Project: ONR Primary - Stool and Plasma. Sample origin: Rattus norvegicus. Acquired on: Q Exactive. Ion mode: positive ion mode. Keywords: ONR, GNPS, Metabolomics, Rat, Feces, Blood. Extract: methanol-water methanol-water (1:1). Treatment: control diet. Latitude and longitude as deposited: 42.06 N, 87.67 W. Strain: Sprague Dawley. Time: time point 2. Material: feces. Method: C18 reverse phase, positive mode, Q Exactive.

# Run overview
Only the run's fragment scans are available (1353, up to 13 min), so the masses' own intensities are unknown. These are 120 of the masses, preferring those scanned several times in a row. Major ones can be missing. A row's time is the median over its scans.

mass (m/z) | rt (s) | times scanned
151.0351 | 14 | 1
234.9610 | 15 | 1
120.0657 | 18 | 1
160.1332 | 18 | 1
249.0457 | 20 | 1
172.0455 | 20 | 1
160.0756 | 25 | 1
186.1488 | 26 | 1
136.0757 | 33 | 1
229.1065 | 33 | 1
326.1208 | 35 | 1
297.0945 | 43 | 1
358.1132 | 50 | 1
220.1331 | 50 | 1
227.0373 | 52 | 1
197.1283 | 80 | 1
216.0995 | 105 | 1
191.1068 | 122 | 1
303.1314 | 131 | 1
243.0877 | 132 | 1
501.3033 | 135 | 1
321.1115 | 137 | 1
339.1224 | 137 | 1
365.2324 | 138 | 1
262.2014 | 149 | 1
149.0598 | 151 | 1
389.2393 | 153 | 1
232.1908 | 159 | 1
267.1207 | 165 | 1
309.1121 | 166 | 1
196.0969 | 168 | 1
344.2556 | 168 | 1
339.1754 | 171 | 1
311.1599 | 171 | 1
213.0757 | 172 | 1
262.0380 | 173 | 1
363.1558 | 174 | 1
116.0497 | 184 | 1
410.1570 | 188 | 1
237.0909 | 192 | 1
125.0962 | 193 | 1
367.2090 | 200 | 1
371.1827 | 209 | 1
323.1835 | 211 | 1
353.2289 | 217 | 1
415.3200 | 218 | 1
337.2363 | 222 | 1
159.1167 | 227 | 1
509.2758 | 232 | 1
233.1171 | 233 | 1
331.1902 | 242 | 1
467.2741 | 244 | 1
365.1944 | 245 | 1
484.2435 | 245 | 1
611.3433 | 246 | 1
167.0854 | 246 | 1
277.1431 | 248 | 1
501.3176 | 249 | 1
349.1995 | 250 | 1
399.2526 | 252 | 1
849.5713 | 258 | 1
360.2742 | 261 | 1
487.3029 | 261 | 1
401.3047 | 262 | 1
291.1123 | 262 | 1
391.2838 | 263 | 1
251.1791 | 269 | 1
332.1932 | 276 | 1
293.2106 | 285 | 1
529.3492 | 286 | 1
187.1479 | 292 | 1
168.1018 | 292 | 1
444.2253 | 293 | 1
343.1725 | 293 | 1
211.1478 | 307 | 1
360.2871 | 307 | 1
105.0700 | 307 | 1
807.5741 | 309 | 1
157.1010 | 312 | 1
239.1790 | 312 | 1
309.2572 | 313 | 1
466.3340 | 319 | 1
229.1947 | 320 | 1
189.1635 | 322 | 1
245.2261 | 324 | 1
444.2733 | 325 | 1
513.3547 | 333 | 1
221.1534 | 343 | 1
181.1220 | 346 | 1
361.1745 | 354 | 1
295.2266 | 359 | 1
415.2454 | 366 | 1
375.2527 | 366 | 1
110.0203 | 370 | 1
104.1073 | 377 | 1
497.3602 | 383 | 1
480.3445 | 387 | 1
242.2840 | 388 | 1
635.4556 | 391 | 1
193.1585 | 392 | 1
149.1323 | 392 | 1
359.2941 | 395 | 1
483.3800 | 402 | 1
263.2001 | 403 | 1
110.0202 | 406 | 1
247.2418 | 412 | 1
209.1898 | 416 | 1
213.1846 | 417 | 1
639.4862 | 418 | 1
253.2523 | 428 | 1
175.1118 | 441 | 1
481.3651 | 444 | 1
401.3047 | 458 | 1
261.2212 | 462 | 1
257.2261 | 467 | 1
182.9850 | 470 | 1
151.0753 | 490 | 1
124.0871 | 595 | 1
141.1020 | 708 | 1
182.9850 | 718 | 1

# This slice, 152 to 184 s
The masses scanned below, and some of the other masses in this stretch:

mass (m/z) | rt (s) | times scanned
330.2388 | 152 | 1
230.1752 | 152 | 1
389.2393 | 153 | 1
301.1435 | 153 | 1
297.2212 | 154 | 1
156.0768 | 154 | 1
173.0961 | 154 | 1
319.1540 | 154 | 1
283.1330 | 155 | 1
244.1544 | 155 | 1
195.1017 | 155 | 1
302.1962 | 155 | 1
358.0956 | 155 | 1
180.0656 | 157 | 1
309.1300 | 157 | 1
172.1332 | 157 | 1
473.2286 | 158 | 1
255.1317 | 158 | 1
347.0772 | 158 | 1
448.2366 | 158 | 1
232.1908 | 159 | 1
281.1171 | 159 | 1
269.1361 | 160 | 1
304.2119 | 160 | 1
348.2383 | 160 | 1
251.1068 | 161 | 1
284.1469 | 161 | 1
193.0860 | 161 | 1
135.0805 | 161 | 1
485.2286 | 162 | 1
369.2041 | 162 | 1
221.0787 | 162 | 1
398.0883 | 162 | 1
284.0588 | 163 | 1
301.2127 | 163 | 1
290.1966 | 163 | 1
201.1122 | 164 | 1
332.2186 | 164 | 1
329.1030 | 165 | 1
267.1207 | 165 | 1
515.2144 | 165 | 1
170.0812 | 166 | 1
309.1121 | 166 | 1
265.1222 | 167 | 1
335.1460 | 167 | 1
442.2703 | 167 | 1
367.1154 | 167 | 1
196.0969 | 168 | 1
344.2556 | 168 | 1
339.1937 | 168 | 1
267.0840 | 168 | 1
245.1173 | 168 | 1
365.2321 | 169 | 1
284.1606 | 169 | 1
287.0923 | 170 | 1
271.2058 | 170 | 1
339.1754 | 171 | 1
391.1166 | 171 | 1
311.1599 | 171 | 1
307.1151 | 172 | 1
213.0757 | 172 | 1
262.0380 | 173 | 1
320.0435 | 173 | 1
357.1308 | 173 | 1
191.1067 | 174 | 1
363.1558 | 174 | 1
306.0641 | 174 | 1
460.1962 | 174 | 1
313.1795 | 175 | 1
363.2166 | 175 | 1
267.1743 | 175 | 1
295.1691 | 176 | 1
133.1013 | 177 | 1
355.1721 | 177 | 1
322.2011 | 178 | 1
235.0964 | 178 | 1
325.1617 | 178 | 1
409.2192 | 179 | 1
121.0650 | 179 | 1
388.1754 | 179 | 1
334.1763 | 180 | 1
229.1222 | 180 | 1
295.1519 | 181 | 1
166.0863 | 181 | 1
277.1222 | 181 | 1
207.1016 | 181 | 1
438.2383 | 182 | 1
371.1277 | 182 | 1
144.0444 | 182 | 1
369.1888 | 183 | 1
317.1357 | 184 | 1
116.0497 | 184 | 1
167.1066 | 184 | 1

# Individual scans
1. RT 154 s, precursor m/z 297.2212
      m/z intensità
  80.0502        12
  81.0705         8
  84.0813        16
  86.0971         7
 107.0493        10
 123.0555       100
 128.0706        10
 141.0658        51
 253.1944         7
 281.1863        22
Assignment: Small ions: 107.0493 C7H7O+, 84.0813 C5H10N+, 81.0705 C6H9+. No formula scored well. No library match.

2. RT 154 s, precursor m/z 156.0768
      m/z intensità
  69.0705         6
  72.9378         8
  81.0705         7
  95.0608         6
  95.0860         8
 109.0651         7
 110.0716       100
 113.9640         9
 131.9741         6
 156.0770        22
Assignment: [M+H]+ of C6H9N3O2; probably histidine, NC(Cc1c[nH]cn1)C(=O)O or a near isomer.
Peak assignments: 69.0705 C5H9+; 95.0608 C5H7N2+; 110.0716 C5H8N3+; 156.0770 precursor
Candidates for C6H9N3O2 [M+H]+, with the chance of each: histidine, NC(Cc1c[nH]cn1)C(=O)O, p=43%; not listed, p=57%

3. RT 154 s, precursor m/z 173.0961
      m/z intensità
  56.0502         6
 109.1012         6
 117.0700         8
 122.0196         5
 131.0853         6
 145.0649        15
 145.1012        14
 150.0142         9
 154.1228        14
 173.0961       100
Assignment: Losses from the precursor: CO to 145.1012, C2H4 to 145.0649, C2H2O to 131.0853. Small ions: 145.1012 C11H13+, 131.0853 C10H11+, 117.0700 C9H9+, 109.1012 C8H13+. No formula scored well. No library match.

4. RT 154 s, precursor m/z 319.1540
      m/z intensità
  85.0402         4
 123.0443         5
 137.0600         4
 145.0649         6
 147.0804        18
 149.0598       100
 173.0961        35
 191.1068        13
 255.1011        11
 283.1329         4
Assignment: Ion formula probably C18H23O5+.
Peak assignments: 123.0443 C7H7O2+; 137.0600 C8H9O2+; 145.0649 C10H9O+; 147.0804 C10H11O+; 149.0598 C9H9O2+; 173.0961 C12H13O+; 191.1068 C12H15O2+; 255.1011 C16H15O3+

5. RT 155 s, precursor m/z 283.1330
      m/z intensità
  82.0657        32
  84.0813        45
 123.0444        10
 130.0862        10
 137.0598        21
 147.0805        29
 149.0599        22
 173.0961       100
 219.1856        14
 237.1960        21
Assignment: Small ions: 137.0598 C8H9O2+, 130.0862 C6H12NO2+, 123.0444 C7H7O2+, 84.0813 C5H10N+, 82.0657 C5H8N+. No formula scored well. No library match.

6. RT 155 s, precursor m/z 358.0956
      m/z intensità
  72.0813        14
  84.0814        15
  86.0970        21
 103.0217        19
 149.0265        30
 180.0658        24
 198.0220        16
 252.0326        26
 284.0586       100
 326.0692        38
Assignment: C15H20NO7S+; most likely C15H19NO7S as [M+H]+. No structure assigned.
Peak assignments: 72.0813 C4H10N+; 84.0814 C5H10N+; 86.0970 C5H12N+; 103.0217 C4H7OS+; 149.0265 C5H9O3S+; 180.0658 C9H10NO3+; 198.0220 C8H8NO3S+; 252.0326 C11H10NO4S+; 284.0586 C12H14NO5S+; 326.0692 C14H16NO6S+

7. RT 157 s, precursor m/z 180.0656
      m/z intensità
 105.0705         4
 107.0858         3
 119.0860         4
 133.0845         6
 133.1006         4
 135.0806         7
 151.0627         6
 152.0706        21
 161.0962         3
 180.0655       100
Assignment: Ion formula probably C9H10NO3+. This ion alone may not settle the call.
Peak assignments: 105.0705 C8H9+; 151.0627 C8H9NO2+•; 152.0706 C8H10NO2+; 180.0655 precursor

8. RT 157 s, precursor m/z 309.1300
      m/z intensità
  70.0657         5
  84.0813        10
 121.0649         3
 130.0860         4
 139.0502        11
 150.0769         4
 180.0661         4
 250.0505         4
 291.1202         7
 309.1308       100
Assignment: Losses from the precursor: H2O to 291.1202. Small ions: 130.0860 C6H12NO2+, 121.0649 C8H9O+, 84.0813 C5H10N+. Tentative formulas, best first: C12H25N2O3S2+ 0.16. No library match.

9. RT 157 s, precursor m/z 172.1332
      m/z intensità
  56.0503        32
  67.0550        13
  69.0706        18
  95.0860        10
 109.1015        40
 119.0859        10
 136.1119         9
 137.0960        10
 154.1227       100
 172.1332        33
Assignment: C9H18NO2+; most likely C9H17NO2 as [M+H]+. No structure assigned.
Peak assignments: 56.0503 C3H6N+; 67.0550 C5H7+; 69.0706 C5H9+; 95.0860 C7H11+; 109.1015 C8H13+; 119.0859 C9H11+; 136.1119 C9H14N+; 137.0960 C9H13O+; 154.1227 C9H16NO+; 172.1332 precursor

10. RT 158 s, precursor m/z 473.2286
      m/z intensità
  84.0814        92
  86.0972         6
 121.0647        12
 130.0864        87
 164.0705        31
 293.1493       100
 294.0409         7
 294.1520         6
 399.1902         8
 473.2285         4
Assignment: Small ions: 130.0864 C6H12NO2+, 121.0647 C8H9O+. No formula scored well. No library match.

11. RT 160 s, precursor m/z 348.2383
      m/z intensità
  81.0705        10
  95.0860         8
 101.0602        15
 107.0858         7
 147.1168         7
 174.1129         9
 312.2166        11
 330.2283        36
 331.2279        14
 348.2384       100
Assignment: C17H34NO6+; most likely C17H33NO6 as [M+H]+. No structure assigned.
Peak assignments: 81.0705 C6H9+; 95.0860 C7H11+; 101.0602 C5H9O2+; 107.0858 C8H11+; 147.1168 C11H15+; 174.1129 C8H16NO3+; 312.2166 C17H30NO4+; 330.2283 C17H32NO5+; 348.2384 precursor

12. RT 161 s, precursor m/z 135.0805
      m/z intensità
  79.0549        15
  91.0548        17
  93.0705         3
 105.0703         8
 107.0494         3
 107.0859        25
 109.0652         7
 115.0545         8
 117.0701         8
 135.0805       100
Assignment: Composition C9H11O+; not identified further.
Peak assignments: 79.0549 C6H7+; 91.0548 C7H7+; 93.0705 C7H9+; 105.0703 C8H9+; 107.0494 C7H7O+; 107.0859 C8H11+; 109.0652 C7H9O+; 117.0701 C9H9+; 135.0805 precursor

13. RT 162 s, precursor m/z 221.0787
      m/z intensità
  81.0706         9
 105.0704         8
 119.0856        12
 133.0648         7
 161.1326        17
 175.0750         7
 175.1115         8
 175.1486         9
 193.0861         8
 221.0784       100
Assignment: C10H14NaO4+; most likely C10H14O4 as [M+Na]+. No structure assigned.
Peak assignments: 81.0706 C6H9+; 105.0704 C8H9+; 119.0856 C9H11+; 133.0648 C9H9O+; 221.0784 precursor
Candidates for C10H14O4 [M+Na]+, with the chance of each: Guaifenesin, COc1ccccc1OCC(O)CO, p=14%; not listed, p=86%

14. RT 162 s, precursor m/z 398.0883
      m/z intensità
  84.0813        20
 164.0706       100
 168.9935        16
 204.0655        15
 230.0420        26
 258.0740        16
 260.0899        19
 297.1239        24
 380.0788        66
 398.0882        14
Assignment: Losses from the precursor: H2O to 380.0788. Small ions: 84.0813 C5H10N+. Tentative formulas, best first: C15H21NNaO8S+ 0.10. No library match.

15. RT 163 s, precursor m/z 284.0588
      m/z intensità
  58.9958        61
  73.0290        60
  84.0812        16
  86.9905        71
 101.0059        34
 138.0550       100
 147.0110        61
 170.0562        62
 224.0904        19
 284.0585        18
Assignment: Small ions: 138.0550 C7H8NO2+, 84.0812 C5H10N+. No formula scored well. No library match.

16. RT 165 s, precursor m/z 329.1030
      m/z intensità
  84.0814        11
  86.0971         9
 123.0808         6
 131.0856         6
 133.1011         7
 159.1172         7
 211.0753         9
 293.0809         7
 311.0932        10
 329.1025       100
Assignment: Losses from the precursor: H2O to 311.0932. Small ions: 159.1172 C12H15+, 133.1011 C10H13+, 131.0856 C10H11+, 123.0808 C8H11O+. No formula scored well. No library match.

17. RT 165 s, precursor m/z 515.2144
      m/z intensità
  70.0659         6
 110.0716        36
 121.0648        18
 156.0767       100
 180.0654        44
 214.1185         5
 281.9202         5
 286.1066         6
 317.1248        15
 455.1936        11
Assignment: Losses from the precursor: C2H4O2 to 455.1936. Small ions: 156.0767 C6H10N3O2+, 121.0648 C8H9O+, 110.0716 C5H8N3+. No formula scored well. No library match.

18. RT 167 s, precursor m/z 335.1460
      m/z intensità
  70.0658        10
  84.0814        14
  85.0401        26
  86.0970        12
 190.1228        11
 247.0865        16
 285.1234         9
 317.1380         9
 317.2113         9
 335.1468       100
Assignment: Small ions: 86.0970 C5H12N+, 85.0401 C3H5N2O+, 84.0814 C5H10N+. No formula scored well. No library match.

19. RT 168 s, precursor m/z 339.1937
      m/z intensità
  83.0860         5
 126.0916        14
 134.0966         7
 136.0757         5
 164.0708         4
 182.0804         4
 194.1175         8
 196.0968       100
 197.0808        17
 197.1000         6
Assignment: Small ions: 134.0966 C9H12N+, 126.0916 C7H12NO+, 83.0860 C6H11+. No formula scored well. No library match.

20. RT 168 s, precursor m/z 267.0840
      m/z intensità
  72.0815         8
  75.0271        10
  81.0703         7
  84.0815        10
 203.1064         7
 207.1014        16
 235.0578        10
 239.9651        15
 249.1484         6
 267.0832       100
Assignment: Losses from the precursor: CH4O to 235.0578. Small ions: 81.0703 C6H9+. No formula scored well. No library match.

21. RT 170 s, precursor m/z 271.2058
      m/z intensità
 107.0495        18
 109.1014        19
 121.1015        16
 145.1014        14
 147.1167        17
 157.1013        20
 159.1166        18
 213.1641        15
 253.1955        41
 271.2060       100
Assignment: Losses from the precursor: H2O to 253.1955. Small ions: 159.1166 C12H15+, 157.1013 C12H13+, 147.1167 C11H15+, 145.1014 C11H13+, 121.1015 C9H13+, 109.1014 C8H13+, 107.0495 C7H7O+. No formula scored well. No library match.

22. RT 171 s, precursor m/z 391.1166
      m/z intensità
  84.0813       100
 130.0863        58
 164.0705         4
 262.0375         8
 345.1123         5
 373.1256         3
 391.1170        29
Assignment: Small ions: 130.0863 C6H12NO2+, 84.0813 C5H10N+. Tentative formulas, best first: C18H20ClN4O4+ 0.26. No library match.

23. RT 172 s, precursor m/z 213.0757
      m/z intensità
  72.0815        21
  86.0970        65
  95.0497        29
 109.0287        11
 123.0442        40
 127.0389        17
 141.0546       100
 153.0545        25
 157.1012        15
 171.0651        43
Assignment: Losses from the precursor: C2H2O to 171.0651, C2H4O2 to 153.0545. Small ions: 171.0651 C8H11O4+, 153.0545 C8H9O3+, 141.0546 C7H9O3+, 127.0389 C6H7O3+, 123.0442 C7H7O2+, 109.0287 C6H5O2+, 95.0497 C6H7O+. No formula scored well. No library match.

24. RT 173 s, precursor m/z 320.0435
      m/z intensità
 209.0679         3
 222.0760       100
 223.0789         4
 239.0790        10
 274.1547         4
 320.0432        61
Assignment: Tentative formulas, best first: C11H14NO8S+ 0.71. If right, neutral C11H13NO8S, [M+H]+. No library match.

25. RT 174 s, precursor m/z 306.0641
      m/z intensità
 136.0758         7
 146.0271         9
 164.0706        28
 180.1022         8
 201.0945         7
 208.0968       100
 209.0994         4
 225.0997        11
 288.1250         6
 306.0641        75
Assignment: Tentative formulas, best first: C11H16NO7S+ 0.77. If right, neutral C11H15NO7S, [M+H]+. If C11H16NO7S+: assigned ions: 208.0968 C11H14NO3+, 180.1022 C10H14NO2+, 164.0706 C9H10NO2+, 146.0271 C5H8NO2S+, 136.0758 C8H10NO+. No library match.

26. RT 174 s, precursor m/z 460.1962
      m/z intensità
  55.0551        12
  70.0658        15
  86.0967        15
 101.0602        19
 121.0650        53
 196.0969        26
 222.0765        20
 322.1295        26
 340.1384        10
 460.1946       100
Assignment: Tentative formulas, best first: C24H30NO8+ 0.77. If C24H30NO8+: assigned ions: 322.1295 C16H20NO6+, 222.0765 C11H12NO4+, 196.0969 C10H14NO3+, 121.0650 C8H9O+, 101.0602 C5H9O2+, 55.0551 C4H7+. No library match.

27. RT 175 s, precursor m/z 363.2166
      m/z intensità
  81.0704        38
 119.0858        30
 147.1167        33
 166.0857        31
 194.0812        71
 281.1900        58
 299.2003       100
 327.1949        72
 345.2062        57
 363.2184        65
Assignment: Losses from the precursor: H2O to 345.2062, CH2O2 + H2O to 299.2003. Small ions: 147.1167 C11H15+, 119.0858 C9H11+, 81.0704 C6H9+. No formula scored well. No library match.

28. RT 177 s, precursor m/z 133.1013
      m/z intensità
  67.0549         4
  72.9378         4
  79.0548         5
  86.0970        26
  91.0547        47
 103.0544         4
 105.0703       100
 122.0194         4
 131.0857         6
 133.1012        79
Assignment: Losses from the precursor: C2H4 to 105.0703, C3H6 to 91.0547. Small ions: 131.0857 C10H11+, 105.0703 C8H9+, 91.0547 C7H7+, 79.0548 C6H7+. No formula scored well. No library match.

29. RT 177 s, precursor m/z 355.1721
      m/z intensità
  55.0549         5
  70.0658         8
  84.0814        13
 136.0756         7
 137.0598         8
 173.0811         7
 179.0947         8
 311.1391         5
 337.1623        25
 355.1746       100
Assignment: Losses from the precursor: H2O to 337.1623. Small ions: 173.0811 C8H13O4+, 137.0598 C8H9O2+, 136.0756 C8H10NO+, 84.0814 C5H10N+. No formula scored well. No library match.

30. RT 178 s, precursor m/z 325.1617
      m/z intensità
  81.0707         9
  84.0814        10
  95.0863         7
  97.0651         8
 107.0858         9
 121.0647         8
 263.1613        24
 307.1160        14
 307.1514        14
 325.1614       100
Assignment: Losses from the precursor: H2O to 307.1514. Small ions: 121.0647 C8H9O+, 107.0858 C8H11+, 97.0651 C6H9O+. No formula scored well. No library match.

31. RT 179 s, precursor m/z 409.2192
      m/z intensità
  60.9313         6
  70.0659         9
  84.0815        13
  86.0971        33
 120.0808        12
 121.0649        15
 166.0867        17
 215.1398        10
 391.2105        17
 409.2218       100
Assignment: Losses from the precursor: H2O to 391.2105. Small ions: 166.0867 C9H12NO2+, 121.0649 C8H9O+, 120.0808 C8H10N+. No formula scored well. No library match.

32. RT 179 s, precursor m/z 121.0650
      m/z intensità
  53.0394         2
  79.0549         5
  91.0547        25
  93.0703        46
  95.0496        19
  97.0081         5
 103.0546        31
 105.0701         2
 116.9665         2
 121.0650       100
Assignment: Composition C8H9O+; not identified further.
Peak assignments: 53.0394 C4H5+; 79.0549 C6H7+; 91.0547 C7H7+; 93.0703 C7H9+; 95.0496 C6H7O+; 103.0546 C8H7+; 121.0650 precursor

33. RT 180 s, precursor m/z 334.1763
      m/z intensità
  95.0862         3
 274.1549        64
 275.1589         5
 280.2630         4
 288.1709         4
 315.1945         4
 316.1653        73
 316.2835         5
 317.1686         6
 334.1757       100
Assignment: Ion formula probably C17H24N3O4+.
Peak assignments: 95.0862 C7H11+; 274.1549 C15H20N3O2+; 288.1709 C16H22N3O2+; 316.1653 C17H22N3O3+; 334.1757 precursor

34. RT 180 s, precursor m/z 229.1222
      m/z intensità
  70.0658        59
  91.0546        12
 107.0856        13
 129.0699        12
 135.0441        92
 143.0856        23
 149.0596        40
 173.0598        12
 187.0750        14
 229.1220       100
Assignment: Losses from the precursor: C3H6 to 187.0750, C4H8 to 173.0598. Small ions: 143.0856 C11H11+, 129.0699 C10H9+, 107.0856 C8H11+, 91.0546 C7H7+. No formula scored well. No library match.

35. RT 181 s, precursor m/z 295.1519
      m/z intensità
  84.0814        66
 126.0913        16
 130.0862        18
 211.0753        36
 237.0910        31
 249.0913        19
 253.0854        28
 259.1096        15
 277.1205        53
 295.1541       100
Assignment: Small ions: 130.0862 C6H12NO2+, 126.0913 C7H12NO+, 84.0814 C5H10N+. No formula scored well. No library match.

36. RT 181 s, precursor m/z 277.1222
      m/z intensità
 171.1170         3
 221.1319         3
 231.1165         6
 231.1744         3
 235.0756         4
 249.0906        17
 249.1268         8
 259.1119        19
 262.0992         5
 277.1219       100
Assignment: Losses from the precursor: H2O to 259.1119, CO to 249.1268, C2H4 to 249.0906, CH2O2 to 231.1165. Small ions: 171.1170 C13H15+. No formula scored well. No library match.

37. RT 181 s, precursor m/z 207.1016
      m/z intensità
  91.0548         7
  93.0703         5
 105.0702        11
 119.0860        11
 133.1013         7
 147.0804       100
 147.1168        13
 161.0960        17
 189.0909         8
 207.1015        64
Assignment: Composition C12H15O3+; not identified further.
Peak assignments: 91.0548 C7H7+; 93.0703 C7H9+; 105.0702 C8H9+; 119.0860 C9H11+; 133.1013 C10H13+; 147.0804 C10H11O+; 161.0960 C11H13O+; 189.0909 C12H13O2+; 207.1015 precursor

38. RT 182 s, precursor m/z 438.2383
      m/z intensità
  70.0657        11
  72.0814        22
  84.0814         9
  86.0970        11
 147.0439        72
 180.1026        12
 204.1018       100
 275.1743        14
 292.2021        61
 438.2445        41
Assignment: Tentatively Dicoumaroyl Spermidine, O=C(C=Cc1ccc(O)cc1)NCCCCNCCCNC(=O)C=Cc1ccc(O)cc1 (C25H31N3O4, [M+H]+).
Peak assignments: 70.0657 C4H8N+; 72.0814 C4H10N+; 84.0814 C5H10N+; 86.0970 C5H12N+; 147.0439 C9H7O2+; 180.1026 C10H14NO2+; 204.1018 C12H14NO2+; 292.2021 C16H26N3O2+; 438.2445 precursor
Candidates for C25H31N3O4 [M+H]+, with the chance of each: Dicoumaroyl Spermidine, O=C(C=Cc1ccc(O)cc1)NCCCCNCCCNC(=O)C=Cc1ccc(O)cc1, p=51%; O=C1CC(c2ccc(O)cc2)NCCCN(C(=O)C=Cc2ccc(O)cc2)CCCCN1, p=9%; O=C1CC(c2ccc(O)cc2)NCCCCN(C(=O)C=Cc2ccc(O)cc2)CCCN1 (in silico), p=3%; not listed, p=37%

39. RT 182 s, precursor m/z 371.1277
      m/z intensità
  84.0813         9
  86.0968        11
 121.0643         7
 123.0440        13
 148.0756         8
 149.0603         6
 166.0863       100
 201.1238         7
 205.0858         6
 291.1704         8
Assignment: Small ions: 148.0756 C9H10NO+, 123.0440 C7H7O2+, 86.0968 C5H12N+, 84.0813 C5H10N+. Tentative formulas, best first: C16H23N2O6S+ 0.10. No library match.

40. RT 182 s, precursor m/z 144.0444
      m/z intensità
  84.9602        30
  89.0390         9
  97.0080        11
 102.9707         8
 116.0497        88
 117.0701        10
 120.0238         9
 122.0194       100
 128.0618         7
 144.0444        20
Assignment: Composition C9H6NO+; not identified further.

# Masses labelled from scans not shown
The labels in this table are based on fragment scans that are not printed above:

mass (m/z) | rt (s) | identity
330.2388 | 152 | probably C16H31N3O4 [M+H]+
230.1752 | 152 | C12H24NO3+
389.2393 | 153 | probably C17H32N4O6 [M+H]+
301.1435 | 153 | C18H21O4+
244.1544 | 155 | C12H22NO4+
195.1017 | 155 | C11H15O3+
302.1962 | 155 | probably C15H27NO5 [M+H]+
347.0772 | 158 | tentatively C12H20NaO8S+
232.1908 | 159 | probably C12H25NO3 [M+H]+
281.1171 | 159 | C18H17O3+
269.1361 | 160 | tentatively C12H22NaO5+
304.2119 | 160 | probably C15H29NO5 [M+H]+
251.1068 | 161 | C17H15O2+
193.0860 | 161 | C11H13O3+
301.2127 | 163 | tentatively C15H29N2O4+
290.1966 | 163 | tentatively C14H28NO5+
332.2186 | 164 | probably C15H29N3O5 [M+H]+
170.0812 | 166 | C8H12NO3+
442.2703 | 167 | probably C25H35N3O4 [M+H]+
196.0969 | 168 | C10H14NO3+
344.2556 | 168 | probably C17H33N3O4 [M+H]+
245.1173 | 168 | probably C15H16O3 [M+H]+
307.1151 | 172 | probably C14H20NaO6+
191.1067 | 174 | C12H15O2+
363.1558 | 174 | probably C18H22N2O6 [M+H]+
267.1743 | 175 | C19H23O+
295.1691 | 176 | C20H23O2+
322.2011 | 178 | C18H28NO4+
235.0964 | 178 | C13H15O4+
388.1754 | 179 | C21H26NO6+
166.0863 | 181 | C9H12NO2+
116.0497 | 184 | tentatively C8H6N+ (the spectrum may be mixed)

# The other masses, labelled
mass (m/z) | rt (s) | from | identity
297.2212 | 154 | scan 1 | unlabelled
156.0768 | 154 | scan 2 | likely histidine or an isomer, C6H9N3O2 [M+H]+
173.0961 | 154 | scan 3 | unlabelled
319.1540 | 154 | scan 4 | tentatively C18H23O5+
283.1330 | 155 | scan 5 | unlabelled
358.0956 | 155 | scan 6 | probably C15H19NO7S [M+H]+
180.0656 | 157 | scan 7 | tentatively C9H10NO3+
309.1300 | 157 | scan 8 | unlabelled
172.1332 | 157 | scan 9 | probably C9H17NO2 [M+H]+
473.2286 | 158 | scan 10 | unlabelled
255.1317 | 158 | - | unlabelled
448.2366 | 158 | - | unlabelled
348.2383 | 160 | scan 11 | probably C17H33NO6 [M+H]+
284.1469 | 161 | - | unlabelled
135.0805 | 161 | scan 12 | C9H11O+
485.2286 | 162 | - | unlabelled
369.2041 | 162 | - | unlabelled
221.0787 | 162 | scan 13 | probably C10H14O4 [M+Na]+
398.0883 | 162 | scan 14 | unlabelled
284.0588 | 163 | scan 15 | unlabelled
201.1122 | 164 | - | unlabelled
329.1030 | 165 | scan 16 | unlabelled
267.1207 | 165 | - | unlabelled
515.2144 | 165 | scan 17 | unlabelled
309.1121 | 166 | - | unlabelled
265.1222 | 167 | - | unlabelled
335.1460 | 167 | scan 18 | unlabelled
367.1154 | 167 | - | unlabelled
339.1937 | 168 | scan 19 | unlabelled
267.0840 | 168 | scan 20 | unlabelled
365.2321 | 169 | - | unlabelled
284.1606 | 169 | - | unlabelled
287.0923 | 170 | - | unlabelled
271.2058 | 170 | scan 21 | unlabelled
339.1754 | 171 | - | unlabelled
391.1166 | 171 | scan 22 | unlabelled
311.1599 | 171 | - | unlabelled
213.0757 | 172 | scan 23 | unlabelled
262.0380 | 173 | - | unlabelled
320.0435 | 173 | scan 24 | unlabelled
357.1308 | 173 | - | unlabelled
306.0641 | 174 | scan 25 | unlabelled
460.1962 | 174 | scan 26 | unlabelled
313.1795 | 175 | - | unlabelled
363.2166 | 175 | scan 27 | unlabelled
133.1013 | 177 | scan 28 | unlabelled
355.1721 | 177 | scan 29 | unlabelled
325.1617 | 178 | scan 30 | unlabelled
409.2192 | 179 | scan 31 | unlabelled
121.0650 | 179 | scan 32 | C8H9O+
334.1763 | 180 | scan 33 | tentatively C17H24N3O4+
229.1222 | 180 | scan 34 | unlabelled
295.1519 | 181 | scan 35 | unlabelled
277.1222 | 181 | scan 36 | unlabelled
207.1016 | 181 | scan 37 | C12H15O3+
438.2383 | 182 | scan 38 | tentatively Dicoumaroyl Spermidine, C25H31N3O4 [M+H]+
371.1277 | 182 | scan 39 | unlabelled
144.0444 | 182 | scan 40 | probably C9H6NO+
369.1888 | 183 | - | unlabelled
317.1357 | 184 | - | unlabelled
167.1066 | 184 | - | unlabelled